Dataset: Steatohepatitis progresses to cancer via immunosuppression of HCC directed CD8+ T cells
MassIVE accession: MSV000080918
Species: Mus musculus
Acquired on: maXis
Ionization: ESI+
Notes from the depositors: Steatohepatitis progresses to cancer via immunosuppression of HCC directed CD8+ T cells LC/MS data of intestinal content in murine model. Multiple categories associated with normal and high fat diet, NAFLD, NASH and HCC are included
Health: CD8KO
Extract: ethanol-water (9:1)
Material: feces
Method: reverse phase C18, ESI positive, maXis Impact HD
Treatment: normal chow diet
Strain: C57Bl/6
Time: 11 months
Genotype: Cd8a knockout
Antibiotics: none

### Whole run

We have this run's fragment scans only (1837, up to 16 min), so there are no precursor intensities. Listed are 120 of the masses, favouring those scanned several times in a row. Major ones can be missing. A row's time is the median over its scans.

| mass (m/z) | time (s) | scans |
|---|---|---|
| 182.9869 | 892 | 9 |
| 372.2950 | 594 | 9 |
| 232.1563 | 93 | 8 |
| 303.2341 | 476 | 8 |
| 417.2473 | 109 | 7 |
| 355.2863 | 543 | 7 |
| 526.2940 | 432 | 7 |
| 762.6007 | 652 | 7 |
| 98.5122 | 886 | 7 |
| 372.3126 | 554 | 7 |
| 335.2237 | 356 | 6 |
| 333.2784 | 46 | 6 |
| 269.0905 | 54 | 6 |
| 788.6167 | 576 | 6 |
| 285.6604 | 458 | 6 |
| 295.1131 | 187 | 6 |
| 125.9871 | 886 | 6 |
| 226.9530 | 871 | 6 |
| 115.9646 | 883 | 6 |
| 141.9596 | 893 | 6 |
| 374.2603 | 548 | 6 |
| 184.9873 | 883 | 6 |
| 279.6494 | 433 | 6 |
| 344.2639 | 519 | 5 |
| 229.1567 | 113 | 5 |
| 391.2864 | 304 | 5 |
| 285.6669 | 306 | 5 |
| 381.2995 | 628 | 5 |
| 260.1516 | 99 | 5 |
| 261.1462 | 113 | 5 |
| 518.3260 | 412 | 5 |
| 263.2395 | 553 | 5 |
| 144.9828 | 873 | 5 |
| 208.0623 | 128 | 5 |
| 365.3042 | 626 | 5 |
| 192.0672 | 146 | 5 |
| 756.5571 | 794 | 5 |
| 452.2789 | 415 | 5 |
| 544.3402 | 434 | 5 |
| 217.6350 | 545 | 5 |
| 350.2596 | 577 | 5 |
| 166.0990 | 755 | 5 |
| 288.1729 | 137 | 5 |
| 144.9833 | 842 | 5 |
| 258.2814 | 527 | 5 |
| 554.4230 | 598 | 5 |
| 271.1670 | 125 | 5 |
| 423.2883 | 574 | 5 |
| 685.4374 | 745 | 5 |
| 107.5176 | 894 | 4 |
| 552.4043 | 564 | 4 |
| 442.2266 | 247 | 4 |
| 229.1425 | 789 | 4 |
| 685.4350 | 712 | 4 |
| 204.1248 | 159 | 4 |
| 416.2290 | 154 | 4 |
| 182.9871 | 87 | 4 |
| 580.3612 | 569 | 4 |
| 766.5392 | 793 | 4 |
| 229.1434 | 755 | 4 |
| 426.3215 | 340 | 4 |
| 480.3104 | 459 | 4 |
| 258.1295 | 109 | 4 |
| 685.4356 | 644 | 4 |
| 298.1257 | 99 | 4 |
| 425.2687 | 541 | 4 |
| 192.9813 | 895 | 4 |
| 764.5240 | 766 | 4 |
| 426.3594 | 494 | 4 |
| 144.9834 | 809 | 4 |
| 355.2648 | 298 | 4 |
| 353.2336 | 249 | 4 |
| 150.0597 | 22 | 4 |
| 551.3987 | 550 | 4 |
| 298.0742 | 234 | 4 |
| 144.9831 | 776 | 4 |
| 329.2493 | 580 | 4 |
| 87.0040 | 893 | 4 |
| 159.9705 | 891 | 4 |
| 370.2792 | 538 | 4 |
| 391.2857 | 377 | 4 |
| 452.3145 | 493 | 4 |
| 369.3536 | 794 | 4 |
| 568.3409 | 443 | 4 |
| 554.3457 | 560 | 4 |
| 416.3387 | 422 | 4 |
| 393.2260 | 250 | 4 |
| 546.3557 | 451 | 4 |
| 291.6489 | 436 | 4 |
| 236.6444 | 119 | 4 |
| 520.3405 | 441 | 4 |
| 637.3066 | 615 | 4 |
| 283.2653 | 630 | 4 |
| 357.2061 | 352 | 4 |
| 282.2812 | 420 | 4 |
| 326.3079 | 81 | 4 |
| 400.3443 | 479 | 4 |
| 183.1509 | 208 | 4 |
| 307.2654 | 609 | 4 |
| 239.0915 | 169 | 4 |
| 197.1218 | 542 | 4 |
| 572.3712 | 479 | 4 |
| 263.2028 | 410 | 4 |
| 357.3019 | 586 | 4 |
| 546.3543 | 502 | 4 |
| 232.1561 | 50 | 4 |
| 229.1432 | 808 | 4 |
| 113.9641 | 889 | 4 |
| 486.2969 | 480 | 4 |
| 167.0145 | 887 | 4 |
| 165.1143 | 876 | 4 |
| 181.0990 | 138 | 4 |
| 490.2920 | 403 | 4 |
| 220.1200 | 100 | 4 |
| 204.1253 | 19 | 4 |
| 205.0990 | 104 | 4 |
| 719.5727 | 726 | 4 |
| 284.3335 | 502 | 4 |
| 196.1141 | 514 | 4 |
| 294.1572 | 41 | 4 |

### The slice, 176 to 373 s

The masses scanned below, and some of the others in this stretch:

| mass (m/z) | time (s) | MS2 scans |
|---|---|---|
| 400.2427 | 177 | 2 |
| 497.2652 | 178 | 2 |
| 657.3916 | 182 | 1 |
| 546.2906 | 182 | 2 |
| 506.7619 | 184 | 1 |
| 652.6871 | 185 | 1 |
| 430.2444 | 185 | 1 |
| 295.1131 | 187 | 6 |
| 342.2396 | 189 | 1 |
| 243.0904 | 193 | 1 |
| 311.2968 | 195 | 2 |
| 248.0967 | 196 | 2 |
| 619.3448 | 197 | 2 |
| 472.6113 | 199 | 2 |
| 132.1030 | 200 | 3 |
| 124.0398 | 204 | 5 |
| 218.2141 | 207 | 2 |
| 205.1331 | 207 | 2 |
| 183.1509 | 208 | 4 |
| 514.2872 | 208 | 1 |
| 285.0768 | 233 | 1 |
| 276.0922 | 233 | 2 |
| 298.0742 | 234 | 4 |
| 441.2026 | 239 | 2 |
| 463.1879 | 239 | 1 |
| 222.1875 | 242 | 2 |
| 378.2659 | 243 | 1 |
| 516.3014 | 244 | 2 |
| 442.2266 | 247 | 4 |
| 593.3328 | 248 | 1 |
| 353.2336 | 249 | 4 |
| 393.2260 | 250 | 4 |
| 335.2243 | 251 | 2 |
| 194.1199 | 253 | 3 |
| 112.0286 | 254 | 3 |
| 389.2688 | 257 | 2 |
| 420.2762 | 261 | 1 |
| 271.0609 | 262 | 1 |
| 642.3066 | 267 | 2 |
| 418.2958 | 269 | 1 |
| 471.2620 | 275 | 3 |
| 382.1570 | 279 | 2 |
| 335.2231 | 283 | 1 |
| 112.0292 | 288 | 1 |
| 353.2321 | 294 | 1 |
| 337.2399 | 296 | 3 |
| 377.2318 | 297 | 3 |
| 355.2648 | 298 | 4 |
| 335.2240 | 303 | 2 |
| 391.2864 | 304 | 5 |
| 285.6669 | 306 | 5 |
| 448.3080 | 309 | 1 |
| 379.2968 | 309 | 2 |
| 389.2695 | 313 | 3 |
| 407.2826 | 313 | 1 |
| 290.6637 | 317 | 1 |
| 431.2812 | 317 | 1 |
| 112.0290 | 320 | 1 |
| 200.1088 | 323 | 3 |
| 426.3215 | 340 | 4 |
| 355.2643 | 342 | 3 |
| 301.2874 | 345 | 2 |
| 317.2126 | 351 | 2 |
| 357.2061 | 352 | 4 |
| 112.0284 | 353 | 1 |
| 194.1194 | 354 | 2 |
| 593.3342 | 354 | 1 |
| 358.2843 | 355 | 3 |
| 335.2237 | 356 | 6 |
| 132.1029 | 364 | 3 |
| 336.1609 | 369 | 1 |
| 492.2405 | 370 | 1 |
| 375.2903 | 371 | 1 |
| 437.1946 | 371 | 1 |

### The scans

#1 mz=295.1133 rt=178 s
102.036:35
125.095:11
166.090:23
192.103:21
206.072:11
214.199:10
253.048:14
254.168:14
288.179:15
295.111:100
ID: Ion formula probably C14H19N2O3S+. This scan alone may not settle the call.

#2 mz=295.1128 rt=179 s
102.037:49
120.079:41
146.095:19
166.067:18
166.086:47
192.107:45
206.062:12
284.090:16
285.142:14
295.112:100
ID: Ion C14H19N2O3S+, likely [M+H]+ of C14H18N2O3S; structure open. This scan alone may not settle the call. Confidence 0.73.
Fragment ions: 295.112 = C14H19N2O3S+ precursor; 206.062 = C11H12NOS+ loss of C3H7NO2; 166.086 = C9H12NO2+; 166.067 = C12H8N+; 102.037 = C4H8NS+

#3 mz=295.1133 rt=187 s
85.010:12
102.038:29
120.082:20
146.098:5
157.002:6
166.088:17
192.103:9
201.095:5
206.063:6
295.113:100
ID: Ion formula probably C14H19N2O3S+. This scan alone may not settle the call. Confidence 0.70.
Fragment ions: 295.113 = C14H19N2O3S+ precursor; 206.063 = C11H12NOS+ loss of C3H7NO2; 201.095 = C10H17O2S+ loss of C4H2N2O; 192.103 = C11H14NO2+; 166.088 = C9H12NO2+; 146.098 = C10H12N+; 120.082 = C8H10N+; 102.038 = C4H8NS+; 85.010 = C4H5S+

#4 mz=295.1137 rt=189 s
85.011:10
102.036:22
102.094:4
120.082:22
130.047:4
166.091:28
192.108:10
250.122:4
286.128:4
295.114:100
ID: Ion formula probably C14H19N2O3S+. This scan alone may not settle the call. Confidence 0.65.
Fragment ions: 295.114 = C14H19N2O3S+ precursor; 120.082 = C8H10N+; 102.036 = C7H4N+; 85.011 = C4H5S+

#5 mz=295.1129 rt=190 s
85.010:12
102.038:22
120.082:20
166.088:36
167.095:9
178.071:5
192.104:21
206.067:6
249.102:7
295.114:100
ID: Ion formula probably C14H19N2O3S+. This scan alone may not settle the call. Confidence 0.68.
Fragment ions: 295.114 = C14H19N2O3S+ precursor; 178.071 = C10H12NS+; 166.088 = C9H12NO2+; 120.082 = C8H10N+; 102.038 = C4H8NS+; 85.010 = C4H5S+

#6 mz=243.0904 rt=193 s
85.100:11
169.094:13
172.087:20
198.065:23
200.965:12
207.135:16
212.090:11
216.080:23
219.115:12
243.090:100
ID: Tentatively lumichrome, Cc1cc2nc3[nH]c(=O)[nH]c(=O)c3nc2cc1C (C12H10N4O2, [M+H]+).

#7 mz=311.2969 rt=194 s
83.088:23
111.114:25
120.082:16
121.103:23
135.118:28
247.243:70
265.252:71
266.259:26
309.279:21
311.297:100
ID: Tentative formulas, best first: C20H39O2+, score 0.63. The first would be C20H38O2 as [M+H]+. Under C20H39O2+: assigned ions: 265.252 C18H33O+, 247.243 C18H31+, 135.118 C10H15+, 121.103 C9H13+, 83.088 C6H11+.

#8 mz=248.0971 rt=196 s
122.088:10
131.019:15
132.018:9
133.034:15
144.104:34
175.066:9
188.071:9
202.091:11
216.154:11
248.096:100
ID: Mass differences fit CH2O2 to 202.091. By mass alone: 144.104 C7H14NO2+.

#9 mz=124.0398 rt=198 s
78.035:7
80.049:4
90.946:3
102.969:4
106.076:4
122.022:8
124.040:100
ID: Composition C6H6NO2+; not identified further. This scan alone may not settle the call.

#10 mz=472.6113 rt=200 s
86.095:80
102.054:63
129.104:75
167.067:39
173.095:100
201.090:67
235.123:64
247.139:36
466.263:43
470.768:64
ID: By mass alone: 102.054 C4H8NO2+, 86.095 C5H12N+. Possible markers: 86.095 (leucine or isoleucine immonium).

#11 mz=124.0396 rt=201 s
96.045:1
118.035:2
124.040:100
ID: Composition C6H6NO2+; not identified further. This scan alone may not settle the call.

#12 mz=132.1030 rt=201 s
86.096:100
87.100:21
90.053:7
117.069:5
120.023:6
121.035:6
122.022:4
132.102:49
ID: [M+H]+ of C6H13NO2; a weak lead is Leucine, CC(C)CC(N)C(=O)O or something close to it. This scan alone may not settle the call. Confidence 0.52.
Fragment ions: 132.102 = C6H14NO2+ precursor; 86.096 = C5H12N+ loss of CH2O2

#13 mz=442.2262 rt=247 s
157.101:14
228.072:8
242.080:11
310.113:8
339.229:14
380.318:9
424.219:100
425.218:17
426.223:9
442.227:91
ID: Tentative formulas, best first: C20H37NNaO6S+, score 0.08. Mass differences fit H2O to 424.219.

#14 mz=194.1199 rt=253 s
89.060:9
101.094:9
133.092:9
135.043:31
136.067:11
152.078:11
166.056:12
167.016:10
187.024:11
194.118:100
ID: Composition C11H16NO2+; not identified further. This scan alone may not settle the call.

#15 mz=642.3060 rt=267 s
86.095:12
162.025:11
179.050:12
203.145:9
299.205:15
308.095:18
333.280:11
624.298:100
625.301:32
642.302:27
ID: Tentative formulas, best first: C34H42F2N3O7+, score 0.70; C33H44N3O10+, score 0.19; C30H48N3O10S+, score 0.11. The first would be C34H41F2N3O7 as [M+H]+. Under C34H42F2N3O7+: fragment formulas: 624.298 C34H40F2N3O6+, 86.095 C5H12N+. Mass differences fit H2O to 624.298.

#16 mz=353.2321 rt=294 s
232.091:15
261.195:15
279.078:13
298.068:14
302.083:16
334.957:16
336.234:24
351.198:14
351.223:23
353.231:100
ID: Ion formula probably C20H33O5+. This scan alone may not settle the call. Much of the strong signal is not assigned to this ion.

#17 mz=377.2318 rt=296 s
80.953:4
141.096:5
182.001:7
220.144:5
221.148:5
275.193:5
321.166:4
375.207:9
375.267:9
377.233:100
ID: Not annotated.

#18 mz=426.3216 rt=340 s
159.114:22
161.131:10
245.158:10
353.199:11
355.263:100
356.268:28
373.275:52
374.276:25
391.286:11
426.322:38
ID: Ion C24H44NO5+, likely [M+NH4]+ of C24H40O5; structure open. Confidence 0.89. Likely class: Steroids and steroid derivatives.
Fragment ions: 426.322 = C24H44NO5+ precursor; 391.286 = C24H39O4+ loss of H2O + NH3; 373.275 = C24H37O3+ loss of 2 H2O + NH3; 355.263 = C24H35O2+

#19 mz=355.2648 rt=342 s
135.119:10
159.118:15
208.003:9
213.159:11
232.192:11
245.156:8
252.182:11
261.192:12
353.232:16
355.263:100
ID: Composition C24H35O2+; not identified further. This scan alone may not settle the call.

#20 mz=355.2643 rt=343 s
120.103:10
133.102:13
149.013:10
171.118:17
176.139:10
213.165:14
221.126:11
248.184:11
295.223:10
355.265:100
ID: Ion formula probably C24H35O2+.

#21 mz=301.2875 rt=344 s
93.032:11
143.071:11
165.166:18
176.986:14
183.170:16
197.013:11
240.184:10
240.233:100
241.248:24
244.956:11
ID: By mass alone: 165.166 C12H21+.

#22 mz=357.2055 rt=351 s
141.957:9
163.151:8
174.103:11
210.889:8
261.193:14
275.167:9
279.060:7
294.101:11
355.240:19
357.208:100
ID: Ion formula probably C20H30NaO4+. This ion alone may not settle the call.

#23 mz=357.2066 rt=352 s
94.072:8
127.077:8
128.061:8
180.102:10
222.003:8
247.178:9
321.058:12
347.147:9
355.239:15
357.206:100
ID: Ion formula probably C20H30NaO4+. This ion alone may not settle the call.

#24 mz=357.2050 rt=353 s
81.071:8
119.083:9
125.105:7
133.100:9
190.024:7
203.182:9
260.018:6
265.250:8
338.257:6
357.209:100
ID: Composition C20H30NaO4+; not identified further. This ion alone may not settle the call. Confidence 0.93.
Fragment ions: 357.209 = C20H30NaO4+ precursor; 203.182 = C15H23+; 81.071 = C6H9+

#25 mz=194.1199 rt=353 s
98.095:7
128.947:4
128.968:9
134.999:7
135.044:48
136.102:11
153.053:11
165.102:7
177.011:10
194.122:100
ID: Tentative formulas, best first: C11H16NO2+, score 0.12.

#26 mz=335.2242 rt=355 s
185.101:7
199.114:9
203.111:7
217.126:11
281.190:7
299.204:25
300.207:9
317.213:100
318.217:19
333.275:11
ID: Ion C20H31O4+, likely [M+H]+ of C20H30O4; structure open. Confidence 0.90.
Fragment ions: 317.213 = C20H29O3+ loss of H2O; 299.204 = C20H27O2+ loss of 2 H2O; 281.190 = C20H25O+ loss of 3 H2O; 217.126 = C14H17O2+

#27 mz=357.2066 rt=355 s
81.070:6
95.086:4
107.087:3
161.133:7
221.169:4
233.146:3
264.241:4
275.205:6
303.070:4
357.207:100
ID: Elutes with scan 26, and the two masses fit one molecule, C20H30O4, as [M+H]+ there and [M+Na]+ here. The ion is then C20H30NaO4+.

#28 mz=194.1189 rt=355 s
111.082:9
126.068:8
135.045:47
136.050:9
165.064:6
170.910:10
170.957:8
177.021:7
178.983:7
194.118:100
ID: Ion formula probably C11H16NO2+. Confidence 0.51.
Fragment ions: 194.118 = C11H16NO2+ precursor; 135.045 = C8H7O2+ loss of C3H9N; 111.082 = C7H11O+ loss of C4H5NO

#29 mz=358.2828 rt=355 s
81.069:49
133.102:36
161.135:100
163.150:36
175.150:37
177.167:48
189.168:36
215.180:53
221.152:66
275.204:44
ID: By mass alone: 163.150 C12H19+.

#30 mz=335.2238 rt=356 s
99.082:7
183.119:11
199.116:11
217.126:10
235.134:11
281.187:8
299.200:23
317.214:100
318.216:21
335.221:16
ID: Ion C20H31O4+, likely [M+H]+ of C20H30O4; structure open. Confidence 0.87.
Fragment ions: 335.221 = C20H31O4+ precursor; 317.214 = C20H29O3+ loss of H2O; 299.200 = C20H27O2+ loss of 2 H2O; 235.134 = C14H19O3+; 217.126 = C14H17O2+; 183.119 = C14H15+; 99.082 = C6H11O+

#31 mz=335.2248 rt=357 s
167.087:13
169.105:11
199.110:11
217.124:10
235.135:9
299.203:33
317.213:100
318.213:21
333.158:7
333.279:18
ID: Ion C20H31O4+, likely [M+H]+ of C20H30O4; structure open. Confidence 0.78.
Fragment ions: 317.213 = C20H29O3+ loss of H2O; 299.203 = C20H27O2+ loss of 2 H2O; 235.135 = C14H19O3+; 217.124 = C14H17O2+; 167.087 = C13H11+

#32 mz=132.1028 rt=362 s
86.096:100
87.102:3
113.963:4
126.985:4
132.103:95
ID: [M+H]+ of C6H13NO2; a weak lead is Leucine, CC(C)CC(N)C(=O)O or something close to it. Confidence 0.61.
Fragment ions: 132.103 = C6H14NO2+ precursor; 86.096 = C5H12N+ loss of CH2O2

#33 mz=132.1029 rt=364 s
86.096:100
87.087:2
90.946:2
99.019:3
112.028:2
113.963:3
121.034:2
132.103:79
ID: [M+H]+ of C6H13NO2; a weak lead is Leucine, CC(C)CC(N)C(=O)O or something close to it. This scan alone may not settle the call. Confidence 0.60.
Fragment ions: 132.103 = C6H14NO2+ precursor; 86.096 = C5H12N+ loss of CH2O2

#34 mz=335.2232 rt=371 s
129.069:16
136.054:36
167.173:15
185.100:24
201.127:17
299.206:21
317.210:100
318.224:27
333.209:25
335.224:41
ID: Ion formula probably C20H31O4+. Confidence 0.80.
Fragment ions: 335.224 = C20H31O4+ precursor; 317.210 = C20H29O3+ loss of H2O; 201.127 = C14H17O+; 129.069 = C10H9+

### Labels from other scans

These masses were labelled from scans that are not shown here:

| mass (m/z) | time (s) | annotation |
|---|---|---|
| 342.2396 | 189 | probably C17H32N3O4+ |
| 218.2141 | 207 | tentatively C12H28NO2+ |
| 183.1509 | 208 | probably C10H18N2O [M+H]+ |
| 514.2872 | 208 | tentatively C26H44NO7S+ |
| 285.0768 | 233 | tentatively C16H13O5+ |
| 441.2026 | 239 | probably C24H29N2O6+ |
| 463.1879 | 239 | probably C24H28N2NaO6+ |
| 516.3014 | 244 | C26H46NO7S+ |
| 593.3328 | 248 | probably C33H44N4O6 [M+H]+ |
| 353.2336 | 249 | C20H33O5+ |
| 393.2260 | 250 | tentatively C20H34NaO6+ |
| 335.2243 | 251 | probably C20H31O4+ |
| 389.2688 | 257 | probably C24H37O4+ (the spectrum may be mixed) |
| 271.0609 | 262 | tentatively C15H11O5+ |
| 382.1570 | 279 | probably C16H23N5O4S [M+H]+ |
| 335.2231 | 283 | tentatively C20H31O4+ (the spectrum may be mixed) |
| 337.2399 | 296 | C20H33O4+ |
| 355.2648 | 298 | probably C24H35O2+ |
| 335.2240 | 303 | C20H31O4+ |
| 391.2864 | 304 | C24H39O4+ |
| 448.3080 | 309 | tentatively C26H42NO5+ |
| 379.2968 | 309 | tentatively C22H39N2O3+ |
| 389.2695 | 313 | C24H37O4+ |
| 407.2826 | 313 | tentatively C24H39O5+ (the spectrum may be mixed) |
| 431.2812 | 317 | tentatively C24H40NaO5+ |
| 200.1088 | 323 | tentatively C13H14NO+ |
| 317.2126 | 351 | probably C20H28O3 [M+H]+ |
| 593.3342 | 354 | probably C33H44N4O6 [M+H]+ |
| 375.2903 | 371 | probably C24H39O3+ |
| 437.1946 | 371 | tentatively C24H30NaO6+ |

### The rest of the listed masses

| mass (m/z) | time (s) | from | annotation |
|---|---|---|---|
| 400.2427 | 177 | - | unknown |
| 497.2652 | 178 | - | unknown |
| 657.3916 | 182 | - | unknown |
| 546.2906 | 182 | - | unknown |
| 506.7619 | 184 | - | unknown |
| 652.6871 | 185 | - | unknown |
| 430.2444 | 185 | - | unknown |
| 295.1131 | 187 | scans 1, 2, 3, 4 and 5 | probably C14H18N2O3S [M+H]+ |
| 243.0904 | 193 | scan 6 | tentatively lumichrome, C12H10N4O2 [M+H]+ |
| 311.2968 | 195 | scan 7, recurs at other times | unknown (perhaps background, or a peak's tail) |
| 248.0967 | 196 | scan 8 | unknown |
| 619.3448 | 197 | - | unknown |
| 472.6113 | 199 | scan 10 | unknown |
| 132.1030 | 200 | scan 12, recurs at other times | tentatively Leucine or an isomer, C6H13NO2 [M+H]+ (perhaps background, or a peak's tail) |
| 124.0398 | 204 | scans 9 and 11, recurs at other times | probably C6H6NO2+ (perhaps background, or a peak's tail) |
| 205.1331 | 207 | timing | probably [M+Na]+ of the molecule that gives 183.1509 (C10H18N2O) |
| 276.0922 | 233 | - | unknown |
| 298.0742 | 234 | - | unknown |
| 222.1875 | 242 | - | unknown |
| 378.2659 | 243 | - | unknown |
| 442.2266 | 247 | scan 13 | unknown |
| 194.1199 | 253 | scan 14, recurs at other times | probably C11H16NO2+ (perhaps background, or a peak's tail) |
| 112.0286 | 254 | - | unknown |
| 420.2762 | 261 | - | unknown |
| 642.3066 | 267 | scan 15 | unknown |
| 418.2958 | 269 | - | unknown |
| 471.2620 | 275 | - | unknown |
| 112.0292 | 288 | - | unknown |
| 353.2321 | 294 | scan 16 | tentatively C20H33O5+ (the spectrum may be mixed) |
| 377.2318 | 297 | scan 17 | unknown |
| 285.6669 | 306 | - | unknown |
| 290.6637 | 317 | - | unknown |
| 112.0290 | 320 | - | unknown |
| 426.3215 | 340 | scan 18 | probably C24H40O5 [M+NH4]+ |
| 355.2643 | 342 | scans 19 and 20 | probably C24H35O2+ |
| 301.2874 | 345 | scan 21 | unknown |
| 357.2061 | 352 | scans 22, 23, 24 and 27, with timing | probably [M+Na]+ of the molecule that gives 335.2237 (C20H30O4) |
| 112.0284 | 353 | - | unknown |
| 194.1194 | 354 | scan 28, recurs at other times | tentatively C11H16NO2+ (perhaps background, or a peak's tail) |
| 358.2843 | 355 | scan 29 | unknown |
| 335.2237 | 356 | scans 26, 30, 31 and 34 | probably C20H30O4 [M+H]+ |
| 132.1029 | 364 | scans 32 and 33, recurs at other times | tentatively Leucine or an isomer, C6H13NO2 [M+H]+ (perhaps background, or a peak's tail) |
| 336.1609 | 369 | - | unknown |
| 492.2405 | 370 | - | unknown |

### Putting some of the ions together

- At 208 s, 2 masses probably come from one molecule, C10H18N2O: 183.1509 [M+H]+ and 205.1331 [M+Na]+.
- At 356 s, 2 masses probably come from one molecule, C20H30O4: 335.2237 [M+H]+ and 357.2061 [M+Na]+.